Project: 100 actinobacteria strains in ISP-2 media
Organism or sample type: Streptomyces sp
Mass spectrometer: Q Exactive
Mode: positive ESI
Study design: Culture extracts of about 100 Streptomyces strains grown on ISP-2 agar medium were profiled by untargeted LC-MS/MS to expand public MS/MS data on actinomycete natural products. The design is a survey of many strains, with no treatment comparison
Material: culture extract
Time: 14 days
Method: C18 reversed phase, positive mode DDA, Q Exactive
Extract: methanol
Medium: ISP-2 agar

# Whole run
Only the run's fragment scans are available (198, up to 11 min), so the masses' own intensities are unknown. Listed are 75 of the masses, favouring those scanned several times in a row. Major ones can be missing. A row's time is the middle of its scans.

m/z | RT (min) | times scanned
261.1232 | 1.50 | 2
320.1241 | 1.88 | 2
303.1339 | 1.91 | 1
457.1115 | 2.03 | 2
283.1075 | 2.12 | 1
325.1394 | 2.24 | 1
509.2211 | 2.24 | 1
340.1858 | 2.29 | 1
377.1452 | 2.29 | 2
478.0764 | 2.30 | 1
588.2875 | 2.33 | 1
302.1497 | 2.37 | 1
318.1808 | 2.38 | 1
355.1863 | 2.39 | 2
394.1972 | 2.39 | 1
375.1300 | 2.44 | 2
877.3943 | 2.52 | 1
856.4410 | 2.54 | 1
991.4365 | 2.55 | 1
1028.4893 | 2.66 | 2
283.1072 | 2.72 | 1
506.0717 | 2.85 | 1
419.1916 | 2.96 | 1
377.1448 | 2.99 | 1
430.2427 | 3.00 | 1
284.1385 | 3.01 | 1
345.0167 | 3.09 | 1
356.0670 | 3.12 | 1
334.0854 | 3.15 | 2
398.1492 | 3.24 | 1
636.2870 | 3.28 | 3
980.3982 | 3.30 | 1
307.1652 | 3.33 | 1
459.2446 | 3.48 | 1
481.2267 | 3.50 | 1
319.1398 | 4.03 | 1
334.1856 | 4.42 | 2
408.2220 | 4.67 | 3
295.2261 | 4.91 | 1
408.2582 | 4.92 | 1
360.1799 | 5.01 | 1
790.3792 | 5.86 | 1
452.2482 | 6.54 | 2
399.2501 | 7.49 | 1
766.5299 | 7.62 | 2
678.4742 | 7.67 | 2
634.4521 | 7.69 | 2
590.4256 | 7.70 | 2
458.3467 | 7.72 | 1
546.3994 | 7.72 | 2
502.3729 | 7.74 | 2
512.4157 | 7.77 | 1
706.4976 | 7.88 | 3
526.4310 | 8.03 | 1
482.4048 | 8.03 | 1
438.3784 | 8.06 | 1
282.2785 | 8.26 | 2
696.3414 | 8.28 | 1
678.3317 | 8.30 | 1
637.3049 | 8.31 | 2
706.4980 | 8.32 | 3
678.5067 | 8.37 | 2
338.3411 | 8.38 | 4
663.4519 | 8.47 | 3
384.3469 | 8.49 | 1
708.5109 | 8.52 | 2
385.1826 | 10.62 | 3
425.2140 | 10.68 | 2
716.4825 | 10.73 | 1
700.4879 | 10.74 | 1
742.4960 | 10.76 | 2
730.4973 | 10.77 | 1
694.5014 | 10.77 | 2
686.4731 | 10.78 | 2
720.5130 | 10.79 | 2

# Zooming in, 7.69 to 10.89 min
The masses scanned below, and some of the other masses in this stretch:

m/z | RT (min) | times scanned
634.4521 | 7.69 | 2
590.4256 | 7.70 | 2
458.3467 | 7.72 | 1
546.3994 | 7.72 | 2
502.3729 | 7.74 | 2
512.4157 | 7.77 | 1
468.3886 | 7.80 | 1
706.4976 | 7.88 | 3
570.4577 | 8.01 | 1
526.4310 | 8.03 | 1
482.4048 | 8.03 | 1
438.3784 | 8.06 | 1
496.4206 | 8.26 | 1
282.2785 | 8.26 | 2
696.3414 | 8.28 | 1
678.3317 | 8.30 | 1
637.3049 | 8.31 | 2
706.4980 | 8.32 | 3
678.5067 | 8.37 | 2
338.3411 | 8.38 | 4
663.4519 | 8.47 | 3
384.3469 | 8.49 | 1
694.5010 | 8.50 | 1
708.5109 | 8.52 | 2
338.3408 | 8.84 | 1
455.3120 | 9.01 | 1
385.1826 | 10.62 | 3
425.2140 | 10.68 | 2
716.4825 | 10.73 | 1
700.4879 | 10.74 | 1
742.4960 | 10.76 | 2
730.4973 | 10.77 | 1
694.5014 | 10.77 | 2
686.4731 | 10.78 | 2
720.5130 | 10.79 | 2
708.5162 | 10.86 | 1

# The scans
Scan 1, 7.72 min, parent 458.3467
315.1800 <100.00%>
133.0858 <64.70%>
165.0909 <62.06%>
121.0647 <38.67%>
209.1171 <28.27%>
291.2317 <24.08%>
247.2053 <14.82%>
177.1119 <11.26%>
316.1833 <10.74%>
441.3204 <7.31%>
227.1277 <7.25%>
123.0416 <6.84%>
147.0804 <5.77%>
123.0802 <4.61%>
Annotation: Likely formula C25H44O6 ([M+NH4]+, ion C25H48NO6+). Confidence 0.98. Likely class: Benzene and substituted derivatives.
Peak formulas, by exact mass: 121.0647 C8H9O+ | 123.0802 C8H11O+ | 147.0804 C10H11O+ | 165.0909 C10H13O2+ | 209.1171 C12H17O3+ | 227.1277 C12H19O4+ | 247.2053 C17H27O+ | 315.1800 C16H27O6+ | 441.3204 C25H45O6+
Candidates for C25H44O6 [M+NH4]+, with the chance of each: CCCCCCC(C)(C)c1ccc(OCCOCCOCCOCCOCCO)cc1, p=43% | CCCCCCCCCc1ccc(OCCOCCOCCOCCOCCO)cc1, p=11% | CCCCCC(C)(CC)c1ccc(OCCOCCOCCOCCOCCO)cc1, p=4% | CCC(C)CCC(CC)c1ccc(OCCOCCOCCOCCOCCO)cc1, p=4% | something else, p=38%

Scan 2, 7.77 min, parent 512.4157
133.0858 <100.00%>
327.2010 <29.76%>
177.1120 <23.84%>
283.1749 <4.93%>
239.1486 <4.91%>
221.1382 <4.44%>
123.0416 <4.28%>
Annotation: Likely formula C26H54O8 ([M+NH4]+, ion C26H58NO8+). Confidence 0.96.
Peak formulas, by exact mass: 133.0858 C6H13O3+ | 177.1120 C8H17O4+ | 221.1382 C10H21O5+ | 239.1486 C10H23O6+ | 283.1749 C12H27O7+ | 327.2010 C14H31O8+
Candidates for C26H54O8 [M+NH4]+, with the chance of each: Dodecylheptaglycol, CCCCCCCCCCCCOCCOCCOCCOCCOCCOCCOCCO, p=38% | CCCCCCCCCCC(C)OCCOCCOCCOCCOCCOCCOCCO (in silico), p=4% | CCCCCCCC(CCCC)OCCOCCOCCOCCOCCOCCOCCO, p=4% | something else, p=54%

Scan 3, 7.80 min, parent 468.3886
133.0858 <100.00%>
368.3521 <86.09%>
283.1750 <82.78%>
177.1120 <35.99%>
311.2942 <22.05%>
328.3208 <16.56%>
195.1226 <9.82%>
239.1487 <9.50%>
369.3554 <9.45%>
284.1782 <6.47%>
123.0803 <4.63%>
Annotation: The ion is C24H54NO7+. Confidence 0.96.
Peak formulas, by exact mass: 123.0803 C8H11O+ | 195.1226 C8H19O5+ | 239.1487 C10H23O6+ | 283.1750 C12H27O7+ | 368.3521 C23H46NO2+

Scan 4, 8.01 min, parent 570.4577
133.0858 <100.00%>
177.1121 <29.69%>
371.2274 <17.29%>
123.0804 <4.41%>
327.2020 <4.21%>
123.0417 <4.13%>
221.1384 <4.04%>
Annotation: Likely formula C29H60O9 ([M+NH4]+, ion C29H64NO9+). Confidence 0.92.
Peak formulas, by exact mass: 123.0804 C8H11O+ | 133.0858 C6H13O3+ | 177.1121 C8H17O4+ | 221.1384 C10H21O5+ | 327.2020 C14H31O8+ | 371.2274 C16H35O9+
Candidates for C29H60O9 [M+NH4]+, with the chance of each: CCCCCCCCCCCC(C)OCCOCCOCCOCCOCCOCCOCCOCCO, p=27% | CCCCCCCCCCCCCOCCOCCOCCOCCOCCOCCOCCOCCO, p=18% | something else, p=55%

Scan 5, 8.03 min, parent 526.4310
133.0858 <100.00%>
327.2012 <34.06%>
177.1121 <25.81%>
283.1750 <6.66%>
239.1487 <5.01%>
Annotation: Likely formula C27H56O8 ([M+NH4]+, ion C27H60NO8+). Confidence 0.98.
Peak formulas, by exact mass: 239.1487 C10H23O6+ | 283.1750 C12H27O7+ | 327.2012 C14H31O8+
Candidates for C27H56O8 [M+NH4]+, with the chance of each: CCCCCCCCCCCCCOCCOCCOCCOCCOCCOCCOCCO, p=17% | CCCCCCCCCCCC(C)OCCOCCOCCOCCOCCOCCOCCO (in silico), p=9% | something else, p=74%

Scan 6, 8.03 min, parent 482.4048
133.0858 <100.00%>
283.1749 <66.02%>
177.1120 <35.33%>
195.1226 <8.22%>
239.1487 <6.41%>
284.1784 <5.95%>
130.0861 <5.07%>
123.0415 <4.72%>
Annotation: Likely formula C25H52O7 ([M+NH4]+, ion C25H56NO7+). Confidence 0.90.
Peak formulas, by exact mass: 195.1226 C8H19O5+ | 239.1487 C10H23O6+ | 283.1749 C12H27O7+
Candidates for C25H52O7 [M+NH4]+, with the chance of each: CCCCCCCCCCCCCOCCOCCOCCOCCOCCOCCO, p=24% | CCCCCCCCCCCC(C)OCCOCCOCCOCCOCCOCCO (in silico), p=8% | something else, p=68%

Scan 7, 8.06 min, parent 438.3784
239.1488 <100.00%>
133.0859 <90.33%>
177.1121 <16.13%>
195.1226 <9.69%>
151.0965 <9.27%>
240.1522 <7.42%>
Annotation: Likely formula C23H48O6 ([M+NH4]+, ion C23H52NO6+). Confidence 0.92.
Peak formulas, by exact mass: 151.0965 C6H15O4+ | 195.1226 C8H19O5+ | 239.1488 C10H23O6+
Candidates for C23H48O6 [M+NH4]+, with the chance of each: 2-[2-[2-[2-(2-tridecoxyethoxy)ethoxy]ethoxy]ethoxy]ethanol, CCCCCCCCCCCCCOCCOCCOCCOCCOCCO, p=13% | CCCCCCCCCCCC(C)OCCOCCOCCOCCOCCO (in silico), p=12% | something else, p=75%

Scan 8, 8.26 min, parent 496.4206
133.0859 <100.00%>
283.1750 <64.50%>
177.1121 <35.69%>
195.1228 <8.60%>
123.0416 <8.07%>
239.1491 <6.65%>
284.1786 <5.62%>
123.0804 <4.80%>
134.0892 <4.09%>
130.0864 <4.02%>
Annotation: Likely formula C26H54O7 ([M+NH4]+, ion C26H58NO7+). Confidence 0.92. Likely class: Organooxygen compounds.
Peak formulas, by exact mass: 123.0804 C8H11O+ | 195.1228 C8H19O5+ | 239.1491 C10H23O6+ | 283.1750 C12H27O7+
Candidates for C26H54O7 [M+NH4]+, with the chance of each: 3,6,9,12,15,18-Hexaoxadotriacontan-1-ol, CCCCCCCCCCCCCCOCCOCCOCCOCCOCCOCCO, p=43% | CCCCCCCCCCCCC(C)OCCOCCOCCOCCOCCOCCO (in silico), p=7% | something else, p=50%

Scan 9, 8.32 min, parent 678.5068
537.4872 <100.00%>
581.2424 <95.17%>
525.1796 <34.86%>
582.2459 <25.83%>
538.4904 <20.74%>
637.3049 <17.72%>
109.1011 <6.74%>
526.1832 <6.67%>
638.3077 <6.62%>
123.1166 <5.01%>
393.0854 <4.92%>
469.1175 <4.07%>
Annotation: PE 31:0, C36H72NO8P, [M+H]+; phosphatidylethanolamine by its class-specific fragments.
Peak formulas, by exact mass: 109.1011 C8H13+ | 123.1166 C9H15+ | 537.4872 C34H65O4+

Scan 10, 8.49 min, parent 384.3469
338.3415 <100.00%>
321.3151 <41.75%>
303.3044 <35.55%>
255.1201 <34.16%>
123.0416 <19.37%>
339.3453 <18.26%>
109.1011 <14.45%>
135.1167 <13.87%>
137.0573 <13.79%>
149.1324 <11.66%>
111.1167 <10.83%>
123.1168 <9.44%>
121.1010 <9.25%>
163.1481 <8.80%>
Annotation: Likely formula C23H45NO3 ([M+H]+, ion C23H46NO3+). Confidence 0.98.
Peak formulas, by exact mass: 109.1011 C8H13+ | 111.1167 C8H15+ | 121.1010 C9H13+ | 123.1168 C9H15+ | 135.1167 C10H15+ | 149.1324 C11H17+ | 163.1481 C12H19+ | 303.3044 C22H39+ | 321.3151 C22H41O+ | 338.3415 C22H44NO+

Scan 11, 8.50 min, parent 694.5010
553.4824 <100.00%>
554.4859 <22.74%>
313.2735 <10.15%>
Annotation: The ion is C36H73NO9P+. Confidence 0.92.
Peak formulas, by exact mass: 313.2735 C19H37O3+ | 553.4824 C34H65O5+

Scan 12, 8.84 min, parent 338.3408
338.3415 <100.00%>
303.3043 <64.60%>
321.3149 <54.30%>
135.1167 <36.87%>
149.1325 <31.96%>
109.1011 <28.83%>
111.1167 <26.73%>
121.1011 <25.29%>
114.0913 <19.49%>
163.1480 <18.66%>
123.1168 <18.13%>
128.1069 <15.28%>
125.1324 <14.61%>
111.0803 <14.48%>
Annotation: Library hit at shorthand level: FA 22:1 amide | C22H43NO | [M+H]+.
Peak formulas, by exact mass: 109.1011 C8H13+ | 111.1167 C8H15+ | 114.0913 C6H12NO+ | 121.1011 C9H13+ | 123.1168 C9H15+ | 125.1324 C9H17+ | 128.1069 C7H14NO+ | 135.1167 C10H15+ | 149.1325 C11H17+ | 163.1480 C12H19+ | 303.3043 C22H39+ | 321.3149 C22H41O+ | 338.3415 C22H44NO+ (precursor)

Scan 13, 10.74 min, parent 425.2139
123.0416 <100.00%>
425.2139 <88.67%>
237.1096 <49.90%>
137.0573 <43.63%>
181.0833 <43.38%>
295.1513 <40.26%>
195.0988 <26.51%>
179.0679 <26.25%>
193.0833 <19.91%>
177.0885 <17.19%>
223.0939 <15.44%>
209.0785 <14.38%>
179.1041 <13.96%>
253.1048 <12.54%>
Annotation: Likely formula C20H34O8 ([M+Na]+, ion C20H34NaO8+). Confidence 0.92.
Peak formulas, by exact mass: 123.0416 C5H8NaO2+ | 137.0573 C6H10NaO2+ | 177.0885 C9H14NaO2+ | 179.0679 C8H12NaO3+ | 179.1041 C9H16NaO2+ | 181.0833 C8H14NaO3+ | 193.0833 C9H14NaO3+ | 195.0988 C9H16NaO3+ | 209.0785 C9H14NaO4+ | 223.0939 C10H16NaO4+ | 237.1096 C11H18NaO4+ | 253.1048 C11H18NaO5+ | 295.1513 C14H24NaO5+ | 425.2139 C20H34NaO8+ (precursor)

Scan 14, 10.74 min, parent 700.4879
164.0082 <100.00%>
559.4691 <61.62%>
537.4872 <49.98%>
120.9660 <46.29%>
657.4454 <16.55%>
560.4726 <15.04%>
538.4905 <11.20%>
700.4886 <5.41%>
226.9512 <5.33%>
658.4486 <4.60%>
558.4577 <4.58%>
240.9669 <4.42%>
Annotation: Likely formula C36H72NO8P ([M+Na]+, ion C36H72NNaO8P+). Confidence 0.98. Likely class: Glycerophospholipids.
Peak formulas, by exact mass: 164.0082 C2H8NNaO4P+ | 559.4691 C34H64NaO4+ | 657.4454 C34H67NaO8P+ | 700.4886 C36H72NNaO8P+ (precursor)

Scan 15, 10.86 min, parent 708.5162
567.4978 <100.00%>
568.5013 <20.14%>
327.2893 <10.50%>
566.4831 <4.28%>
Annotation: The ion is C37H75NO9P+. Confidence 0.99.
Peak formulas, by exact mass: 327.2893 C20H39O3+ | 567.4978 C35H67O5+

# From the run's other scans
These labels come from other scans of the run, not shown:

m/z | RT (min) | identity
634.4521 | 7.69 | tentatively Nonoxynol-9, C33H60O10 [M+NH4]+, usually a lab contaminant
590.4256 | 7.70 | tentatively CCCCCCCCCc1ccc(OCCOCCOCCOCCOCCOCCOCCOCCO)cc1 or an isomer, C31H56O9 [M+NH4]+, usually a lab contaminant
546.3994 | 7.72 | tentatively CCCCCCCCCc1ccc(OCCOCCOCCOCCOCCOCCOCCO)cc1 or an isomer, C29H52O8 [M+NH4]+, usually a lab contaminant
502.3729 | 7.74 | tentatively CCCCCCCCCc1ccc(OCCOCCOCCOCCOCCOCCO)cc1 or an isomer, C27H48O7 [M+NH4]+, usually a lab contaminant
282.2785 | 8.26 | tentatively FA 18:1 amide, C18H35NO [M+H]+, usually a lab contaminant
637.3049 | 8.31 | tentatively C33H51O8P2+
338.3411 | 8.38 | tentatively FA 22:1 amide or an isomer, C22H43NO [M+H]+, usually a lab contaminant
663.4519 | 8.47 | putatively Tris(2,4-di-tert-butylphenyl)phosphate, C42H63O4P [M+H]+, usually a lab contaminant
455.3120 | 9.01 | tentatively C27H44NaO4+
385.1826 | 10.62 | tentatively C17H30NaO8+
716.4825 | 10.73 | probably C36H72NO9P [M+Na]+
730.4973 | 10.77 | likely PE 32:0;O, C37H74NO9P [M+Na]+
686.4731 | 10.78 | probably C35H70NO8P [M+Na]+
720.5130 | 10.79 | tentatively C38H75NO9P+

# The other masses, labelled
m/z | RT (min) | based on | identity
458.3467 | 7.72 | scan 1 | probably C25H44O6 [M+NH4]+, in a PEG-type series, so probably a contaminant
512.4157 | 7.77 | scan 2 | probably C26H54O8 [M+NH4]+
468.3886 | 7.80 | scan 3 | C24H54NO7+
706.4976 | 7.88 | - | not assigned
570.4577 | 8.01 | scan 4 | probably C29H60O9 [M+NH4]+
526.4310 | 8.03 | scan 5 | probably C27H56O8 [M+NH4]+
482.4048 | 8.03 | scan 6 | probably C25H52O7 [M+NH4]+
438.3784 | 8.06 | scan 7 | probably C23H48O6 [M+NH4]+
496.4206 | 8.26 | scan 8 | probably C26H54O7 [M+NH4]+
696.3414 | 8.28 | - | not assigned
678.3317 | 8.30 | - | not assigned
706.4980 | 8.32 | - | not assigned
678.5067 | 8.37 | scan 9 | PE 31:0, C36H72NO8P [M+H]+
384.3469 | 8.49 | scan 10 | probably C23H45NO3 [M+H]+
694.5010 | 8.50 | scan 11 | C36H73NO9P+
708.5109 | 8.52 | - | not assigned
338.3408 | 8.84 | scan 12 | putatively FA 22:1 amide, C22H43NO [M+H]+, usually a lab contaminant
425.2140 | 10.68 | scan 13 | probably C20H34O8 [M+Na]+
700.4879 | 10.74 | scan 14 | probably C36H72NO8P [M+Na]+
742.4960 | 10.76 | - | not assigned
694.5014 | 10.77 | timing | probably [M+H]+ of the molecule that gives 716.4825 (C36H72NO9P)
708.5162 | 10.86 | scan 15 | C37H75NO9P+

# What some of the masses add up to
- At 10.73 min, 2 masses probably come from one molecule, C36H72NO9P: 716.4825 [M+Na]+ and 694.5014 [M+H]+.